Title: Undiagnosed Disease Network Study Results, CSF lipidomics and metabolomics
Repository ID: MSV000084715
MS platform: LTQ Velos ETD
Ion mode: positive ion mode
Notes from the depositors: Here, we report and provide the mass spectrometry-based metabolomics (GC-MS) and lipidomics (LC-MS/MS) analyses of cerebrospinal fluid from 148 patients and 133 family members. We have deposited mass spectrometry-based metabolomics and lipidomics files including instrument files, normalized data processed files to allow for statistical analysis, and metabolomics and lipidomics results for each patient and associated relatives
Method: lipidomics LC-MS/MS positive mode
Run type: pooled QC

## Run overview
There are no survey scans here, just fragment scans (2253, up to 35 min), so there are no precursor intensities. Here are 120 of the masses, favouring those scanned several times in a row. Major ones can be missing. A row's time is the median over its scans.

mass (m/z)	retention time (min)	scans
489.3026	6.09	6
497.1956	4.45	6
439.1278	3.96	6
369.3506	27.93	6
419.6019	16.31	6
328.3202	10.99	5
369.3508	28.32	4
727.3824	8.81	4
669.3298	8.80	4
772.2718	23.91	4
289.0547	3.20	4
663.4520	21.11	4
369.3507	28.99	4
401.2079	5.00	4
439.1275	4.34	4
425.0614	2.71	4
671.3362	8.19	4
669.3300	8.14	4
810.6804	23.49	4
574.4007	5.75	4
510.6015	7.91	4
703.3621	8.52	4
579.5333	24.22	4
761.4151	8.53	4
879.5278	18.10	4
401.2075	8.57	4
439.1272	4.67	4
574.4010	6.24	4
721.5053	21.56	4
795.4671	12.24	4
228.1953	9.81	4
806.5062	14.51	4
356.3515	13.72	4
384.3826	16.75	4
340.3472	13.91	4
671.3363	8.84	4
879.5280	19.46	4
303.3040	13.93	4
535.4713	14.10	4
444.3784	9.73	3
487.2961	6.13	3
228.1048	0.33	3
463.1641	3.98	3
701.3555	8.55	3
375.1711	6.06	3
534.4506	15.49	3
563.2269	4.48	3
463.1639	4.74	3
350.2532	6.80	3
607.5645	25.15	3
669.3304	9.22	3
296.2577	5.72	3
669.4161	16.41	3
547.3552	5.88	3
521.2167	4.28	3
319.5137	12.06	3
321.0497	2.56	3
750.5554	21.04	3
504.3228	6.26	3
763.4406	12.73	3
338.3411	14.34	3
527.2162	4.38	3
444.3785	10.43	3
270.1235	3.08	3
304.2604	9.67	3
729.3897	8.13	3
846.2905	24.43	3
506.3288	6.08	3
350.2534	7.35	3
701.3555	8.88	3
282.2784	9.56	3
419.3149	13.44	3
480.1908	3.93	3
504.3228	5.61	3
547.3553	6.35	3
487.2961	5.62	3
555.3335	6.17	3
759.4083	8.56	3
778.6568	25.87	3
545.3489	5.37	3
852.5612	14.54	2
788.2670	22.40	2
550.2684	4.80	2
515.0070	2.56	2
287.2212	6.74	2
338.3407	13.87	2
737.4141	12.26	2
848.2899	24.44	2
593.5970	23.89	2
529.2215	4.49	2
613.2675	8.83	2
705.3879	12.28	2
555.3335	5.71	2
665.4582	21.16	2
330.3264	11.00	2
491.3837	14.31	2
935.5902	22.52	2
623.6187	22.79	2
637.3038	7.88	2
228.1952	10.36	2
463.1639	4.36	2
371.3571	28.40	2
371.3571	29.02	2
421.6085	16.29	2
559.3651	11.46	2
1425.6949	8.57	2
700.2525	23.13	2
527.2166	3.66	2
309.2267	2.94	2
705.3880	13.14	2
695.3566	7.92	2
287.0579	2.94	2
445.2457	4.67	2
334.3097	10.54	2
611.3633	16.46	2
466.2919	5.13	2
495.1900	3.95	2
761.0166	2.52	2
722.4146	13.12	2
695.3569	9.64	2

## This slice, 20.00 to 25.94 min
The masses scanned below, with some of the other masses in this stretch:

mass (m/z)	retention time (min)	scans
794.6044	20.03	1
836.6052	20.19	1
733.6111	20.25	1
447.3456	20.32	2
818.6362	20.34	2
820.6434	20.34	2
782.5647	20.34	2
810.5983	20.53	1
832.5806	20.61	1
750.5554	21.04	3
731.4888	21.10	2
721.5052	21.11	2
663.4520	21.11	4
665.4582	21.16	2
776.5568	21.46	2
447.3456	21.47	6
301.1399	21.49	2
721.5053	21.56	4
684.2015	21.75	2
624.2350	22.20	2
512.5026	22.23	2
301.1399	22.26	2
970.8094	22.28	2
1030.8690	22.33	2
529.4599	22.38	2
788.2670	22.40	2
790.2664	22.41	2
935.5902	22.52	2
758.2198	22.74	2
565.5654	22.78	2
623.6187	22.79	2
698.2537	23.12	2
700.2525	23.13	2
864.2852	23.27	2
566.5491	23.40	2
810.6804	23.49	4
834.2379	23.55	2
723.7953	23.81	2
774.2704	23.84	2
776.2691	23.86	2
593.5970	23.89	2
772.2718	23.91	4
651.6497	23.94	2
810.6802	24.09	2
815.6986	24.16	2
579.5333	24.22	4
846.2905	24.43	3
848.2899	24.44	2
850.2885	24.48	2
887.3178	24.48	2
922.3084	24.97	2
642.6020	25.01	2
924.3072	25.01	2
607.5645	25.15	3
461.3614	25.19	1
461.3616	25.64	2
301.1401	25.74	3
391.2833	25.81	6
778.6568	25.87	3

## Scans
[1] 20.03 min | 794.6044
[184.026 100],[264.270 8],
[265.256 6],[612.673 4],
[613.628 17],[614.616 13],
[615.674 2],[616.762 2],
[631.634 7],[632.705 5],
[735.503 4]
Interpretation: Tentative composition C46H85NO7P+.

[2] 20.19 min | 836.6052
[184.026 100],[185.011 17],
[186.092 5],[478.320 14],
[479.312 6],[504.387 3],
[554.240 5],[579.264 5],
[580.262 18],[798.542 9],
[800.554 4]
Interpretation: Tentative composition C48H85NO8P+. The selected precursor is its M+2 isotope peak.

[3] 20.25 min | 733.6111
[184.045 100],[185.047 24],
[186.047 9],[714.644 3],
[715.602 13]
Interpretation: Tentative composition C42H86O7P+. This scan alone may not settle the call.

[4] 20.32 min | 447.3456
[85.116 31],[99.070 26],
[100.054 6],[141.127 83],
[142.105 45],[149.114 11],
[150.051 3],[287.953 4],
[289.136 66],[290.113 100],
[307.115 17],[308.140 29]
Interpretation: Tentative composition C28H47O4+. Some main peaks are unassigned, so the spectrum may be mixed.

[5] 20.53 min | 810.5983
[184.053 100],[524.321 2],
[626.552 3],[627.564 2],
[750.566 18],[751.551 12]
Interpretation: Composition C46H85NO8P+; not identified further.

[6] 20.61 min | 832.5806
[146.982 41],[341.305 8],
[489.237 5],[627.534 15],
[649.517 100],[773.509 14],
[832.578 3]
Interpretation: Tentatively the lipid PC 38:4 (C46H84NO8P, [M+Na]+).
Peak formulas, by exact mass:
- 832.578 C46H84NNaO8P+ precursor
- 773.509 C43H75NaO8P+ loss of C3H9N
- 489.237 C25H39NaO6P+
- 341.305 C21H41O3+
- 146.982 C2H5NaO4P+

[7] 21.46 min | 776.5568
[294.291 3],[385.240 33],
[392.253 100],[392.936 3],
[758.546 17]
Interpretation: Tentative composition C45H79NO7P+. This scan alone may not settle the call.

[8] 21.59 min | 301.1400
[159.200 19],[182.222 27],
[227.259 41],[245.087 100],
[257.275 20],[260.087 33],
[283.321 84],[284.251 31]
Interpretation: Tentative composition C16H22NaO4+. This scan alone may not settle the call.

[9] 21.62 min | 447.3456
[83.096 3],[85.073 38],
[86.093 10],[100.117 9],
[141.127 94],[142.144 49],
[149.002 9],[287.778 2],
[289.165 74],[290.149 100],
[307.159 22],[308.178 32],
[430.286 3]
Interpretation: Tentative composition C28H47O4+. Some main peaks are unassigned, so the spectrum may be mixed.

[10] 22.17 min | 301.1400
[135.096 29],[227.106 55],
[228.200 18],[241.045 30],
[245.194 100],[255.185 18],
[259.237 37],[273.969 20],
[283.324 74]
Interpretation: Composition C16H22NaO4+; not identified further. This ion alone may not settle the call.

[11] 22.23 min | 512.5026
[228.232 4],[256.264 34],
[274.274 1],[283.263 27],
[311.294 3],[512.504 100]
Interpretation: Composition C32H66NO3+; not identified further.
Peak formulas, by exact mass:
- 512.504 C32H66NO3+ precursor
- 311.294 C20H39O2+
- 283.263 C18H35O2+
- 274.274 C16H36NO2+
- 256.264 C16H34NO+
- 228.232 C14H30NO+

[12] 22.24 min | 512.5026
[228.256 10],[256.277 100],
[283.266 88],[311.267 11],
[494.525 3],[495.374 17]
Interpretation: Composition C32H66NO3+; not identified further. This scan alone may not settle the call.

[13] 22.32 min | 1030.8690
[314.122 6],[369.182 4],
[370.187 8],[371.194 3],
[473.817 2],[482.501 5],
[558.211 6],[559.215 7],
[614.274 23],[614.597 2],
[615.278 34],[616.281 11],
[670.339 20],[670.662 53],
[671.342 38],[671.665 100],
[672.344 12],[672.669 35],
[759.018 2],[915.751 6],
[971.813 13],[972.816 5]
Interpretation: Tentative composition C67H114NO6+. The selected precursor is its M+2 isotope peak.

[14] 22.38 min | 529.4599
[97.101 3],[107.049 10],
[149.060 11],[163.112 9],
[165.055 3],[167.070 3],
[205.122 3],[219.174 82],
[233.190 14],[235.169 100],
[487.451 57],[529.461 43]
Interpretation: Tentative composition C35H61O3+.
Peak formulas, by exact mass:
- 529.461 C35H61O3+ precursor
- 487.451 C33H59O2+ loss of C2H2O
- 235.169 C15H23O2+
- 233.190 C16H25O+
- 219.174 C15H23O+
- 163.112 C11H15O+
- 149.060 C9H9O2+
- 107.049 C7H7O+
Chance of each structure for C35H60O3 [M+H]+:
- CCCCCCCCCCCCCCCCCCOC(=O)C=Cc1cc(C(C)(C)C)c(O)c(C(C)(C)C)c1 (12%)
- not listed (88%)

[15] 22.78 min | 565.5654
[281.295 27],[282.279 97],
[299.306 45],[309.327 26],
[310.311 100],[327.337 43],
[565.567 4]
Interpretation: Composition C36H73N2O2+; not identified further.
Peak formulas, by exact mass:
- 565.567 C36H73N2O2+ precursor
- 327.337 C20H43N2O+
- 310.311 C20H40NO+
- 309.327 C20H41N2+
- 299.306 C18H39N2O+
- 282.279 C18H36NO+
- 281.295 C18H37N2+

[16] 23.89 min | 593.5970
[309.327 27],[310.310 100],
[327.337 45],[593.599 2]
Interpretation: Composition C38H77N2O2+; not identified further. Likely class: Fatty Acyls.
Peak formulas, by exact mass:
- 593.599 C38H77N2O2+ precursor
- 327.337 C20H43N2O+
- 310.310 C20H40NO+
- 309.327 C20H41N2+

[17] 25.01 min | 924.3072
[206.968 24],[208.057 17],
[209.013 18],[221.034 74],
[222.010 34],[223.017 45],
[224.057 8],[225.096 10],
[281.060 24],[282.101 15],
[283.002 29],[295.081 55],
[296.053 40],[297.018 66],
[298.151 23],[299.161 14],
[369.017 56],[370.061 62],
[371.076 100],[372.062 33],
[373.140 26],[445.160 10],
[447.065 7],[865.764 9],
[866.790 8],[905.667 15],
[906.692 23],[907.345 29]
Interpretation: Reads as siloxane background ion. This scan alone may not settle the call.

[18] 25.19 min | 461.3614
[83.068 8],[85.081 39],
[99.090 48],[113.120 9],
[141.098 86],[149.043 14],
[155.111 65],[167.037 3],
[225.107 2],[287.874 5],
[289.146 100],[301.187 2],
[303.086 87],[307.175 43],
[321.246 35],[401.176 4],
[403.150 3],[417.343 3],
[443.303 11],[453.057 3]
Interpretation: Composition C29H49O4+; not identified further. This scan alone may not settle the call. Some main peaks are unassigned, so the spectrum may be mixed.

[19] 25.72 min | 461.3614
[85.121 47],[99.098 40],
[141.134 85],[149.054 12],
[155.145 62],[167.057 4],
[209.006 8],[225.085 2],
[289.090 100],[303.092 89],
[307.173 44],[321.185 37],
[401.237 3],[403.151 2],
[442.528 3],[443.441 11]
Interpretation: Composition C29H49O4+; not identified further. This scan alone may not settle the call. Some main peaks are unassigned, so the spectrum may be mixed.

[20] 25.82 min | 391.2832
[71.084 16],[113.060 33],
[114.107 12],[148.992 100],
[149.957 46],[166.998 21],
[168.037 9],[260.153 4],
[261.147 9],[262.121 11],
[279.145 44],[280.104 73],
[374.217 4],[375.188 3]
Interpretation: Ion C24H39O4+, likely [M+H]+ of C24H38O4; structure open. Some main peaks are unassigned, so the spectrum may be mixed.

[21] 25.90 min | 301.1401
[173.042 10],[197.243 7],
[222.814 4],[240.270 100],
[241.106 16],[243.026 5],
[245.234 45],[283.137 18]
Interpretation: Composition C16H22NaO4+; not identified further. This ion alone may not settle the call.

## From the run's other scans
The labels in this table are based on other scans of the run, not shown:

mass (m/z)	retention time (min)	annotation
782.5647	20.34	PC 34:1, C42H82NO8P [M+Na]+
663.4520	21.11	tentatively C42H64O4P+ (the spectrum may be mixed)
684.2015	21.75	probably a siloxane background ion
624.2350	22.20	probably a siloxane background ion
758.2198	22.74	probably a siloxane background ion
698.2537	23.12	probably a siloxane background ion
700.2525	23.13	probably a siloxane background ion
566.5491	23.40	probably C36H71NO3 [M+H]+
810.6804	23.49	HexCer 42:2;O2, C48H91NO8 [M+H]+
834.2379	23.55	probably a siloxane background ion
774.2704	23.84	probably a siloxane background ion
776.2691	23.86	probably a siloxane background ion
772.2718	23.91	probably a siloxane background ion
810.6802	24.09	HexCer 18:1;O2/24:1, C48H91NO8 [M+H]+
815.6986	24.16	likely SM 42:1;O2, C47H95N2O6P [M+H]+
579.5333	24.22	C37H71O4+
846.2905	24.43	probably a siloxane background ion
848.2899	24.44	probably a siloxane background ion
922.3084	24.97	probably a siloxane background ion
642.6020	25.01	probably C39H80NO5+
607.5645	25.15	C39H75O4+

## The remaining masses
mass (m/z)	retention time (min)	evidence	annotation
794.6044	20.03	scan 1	tentatively C46H85NO7P+
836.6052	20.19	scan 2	perhaps an isotope peak of C48H85NO8P+
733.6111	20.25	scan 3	tentatively C42H86O7P+
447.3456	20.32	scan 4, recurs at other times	tentatively C28H47O4+ (the spectrum may be mixed) (perhaps background, or a peak's tail)
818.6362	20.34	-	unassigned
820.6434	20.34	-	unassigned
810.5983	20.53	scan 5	probably C46H85NO8P+
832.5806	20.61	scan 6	tentatively PC 38:4, C46H84NO8P [M+Na]+
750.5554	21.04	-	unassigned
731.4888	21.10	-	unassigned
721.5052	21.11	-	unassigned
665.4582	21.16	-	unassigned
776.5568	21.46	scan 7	tentatively C45H79NO7P+
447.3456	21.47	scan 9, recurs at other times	tentatively C28H47O4+ (the spectrum may be mixed) (perhaps background, or a peak's tail)
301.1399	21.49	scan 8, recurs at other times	tentatively C16H22NaO4+ (perhaps background, or a peak's tail)
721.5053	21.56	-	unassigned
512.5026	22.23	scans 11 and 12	C32H66NO3+
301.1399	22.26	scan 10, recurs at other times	probably C16H22NaO4+ (perhaps background, or a peak's tail)
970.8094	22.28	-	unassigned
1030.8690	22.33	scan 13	perhaps an isotope peak of C67H114NO6+
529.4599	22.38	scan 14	tentatively C35H61O3+
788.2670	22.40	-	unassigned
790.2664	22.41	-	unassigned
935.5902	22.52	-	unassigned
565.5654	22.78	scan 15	C36H73N2O2+
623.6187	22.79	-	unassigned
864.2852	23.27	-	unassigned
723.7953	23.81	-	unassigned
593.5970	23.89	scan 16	C38H77N2O2+
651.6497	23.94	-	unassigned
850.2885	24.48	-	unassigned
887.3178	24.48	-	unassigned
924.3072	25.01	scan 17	probably a siloxane background ion
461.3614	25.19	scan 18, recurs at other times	probably C29H49O4+ (the spectrum may be mixed) (perhaps background, or a peak's tail)
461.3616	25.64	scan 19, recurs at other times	probably C29H49O4+ (the spectrum may be mixed) (perhaps background, or a peak's tail)
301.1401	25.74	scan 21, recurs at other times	probably C16H22NaO4+ (perhaps background, or a peak's tail)
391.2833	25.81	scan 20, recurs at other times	probably C24H38O4 [M+H]+ (the spectrum may be mixed) (perhaps background, or a peak's tail)
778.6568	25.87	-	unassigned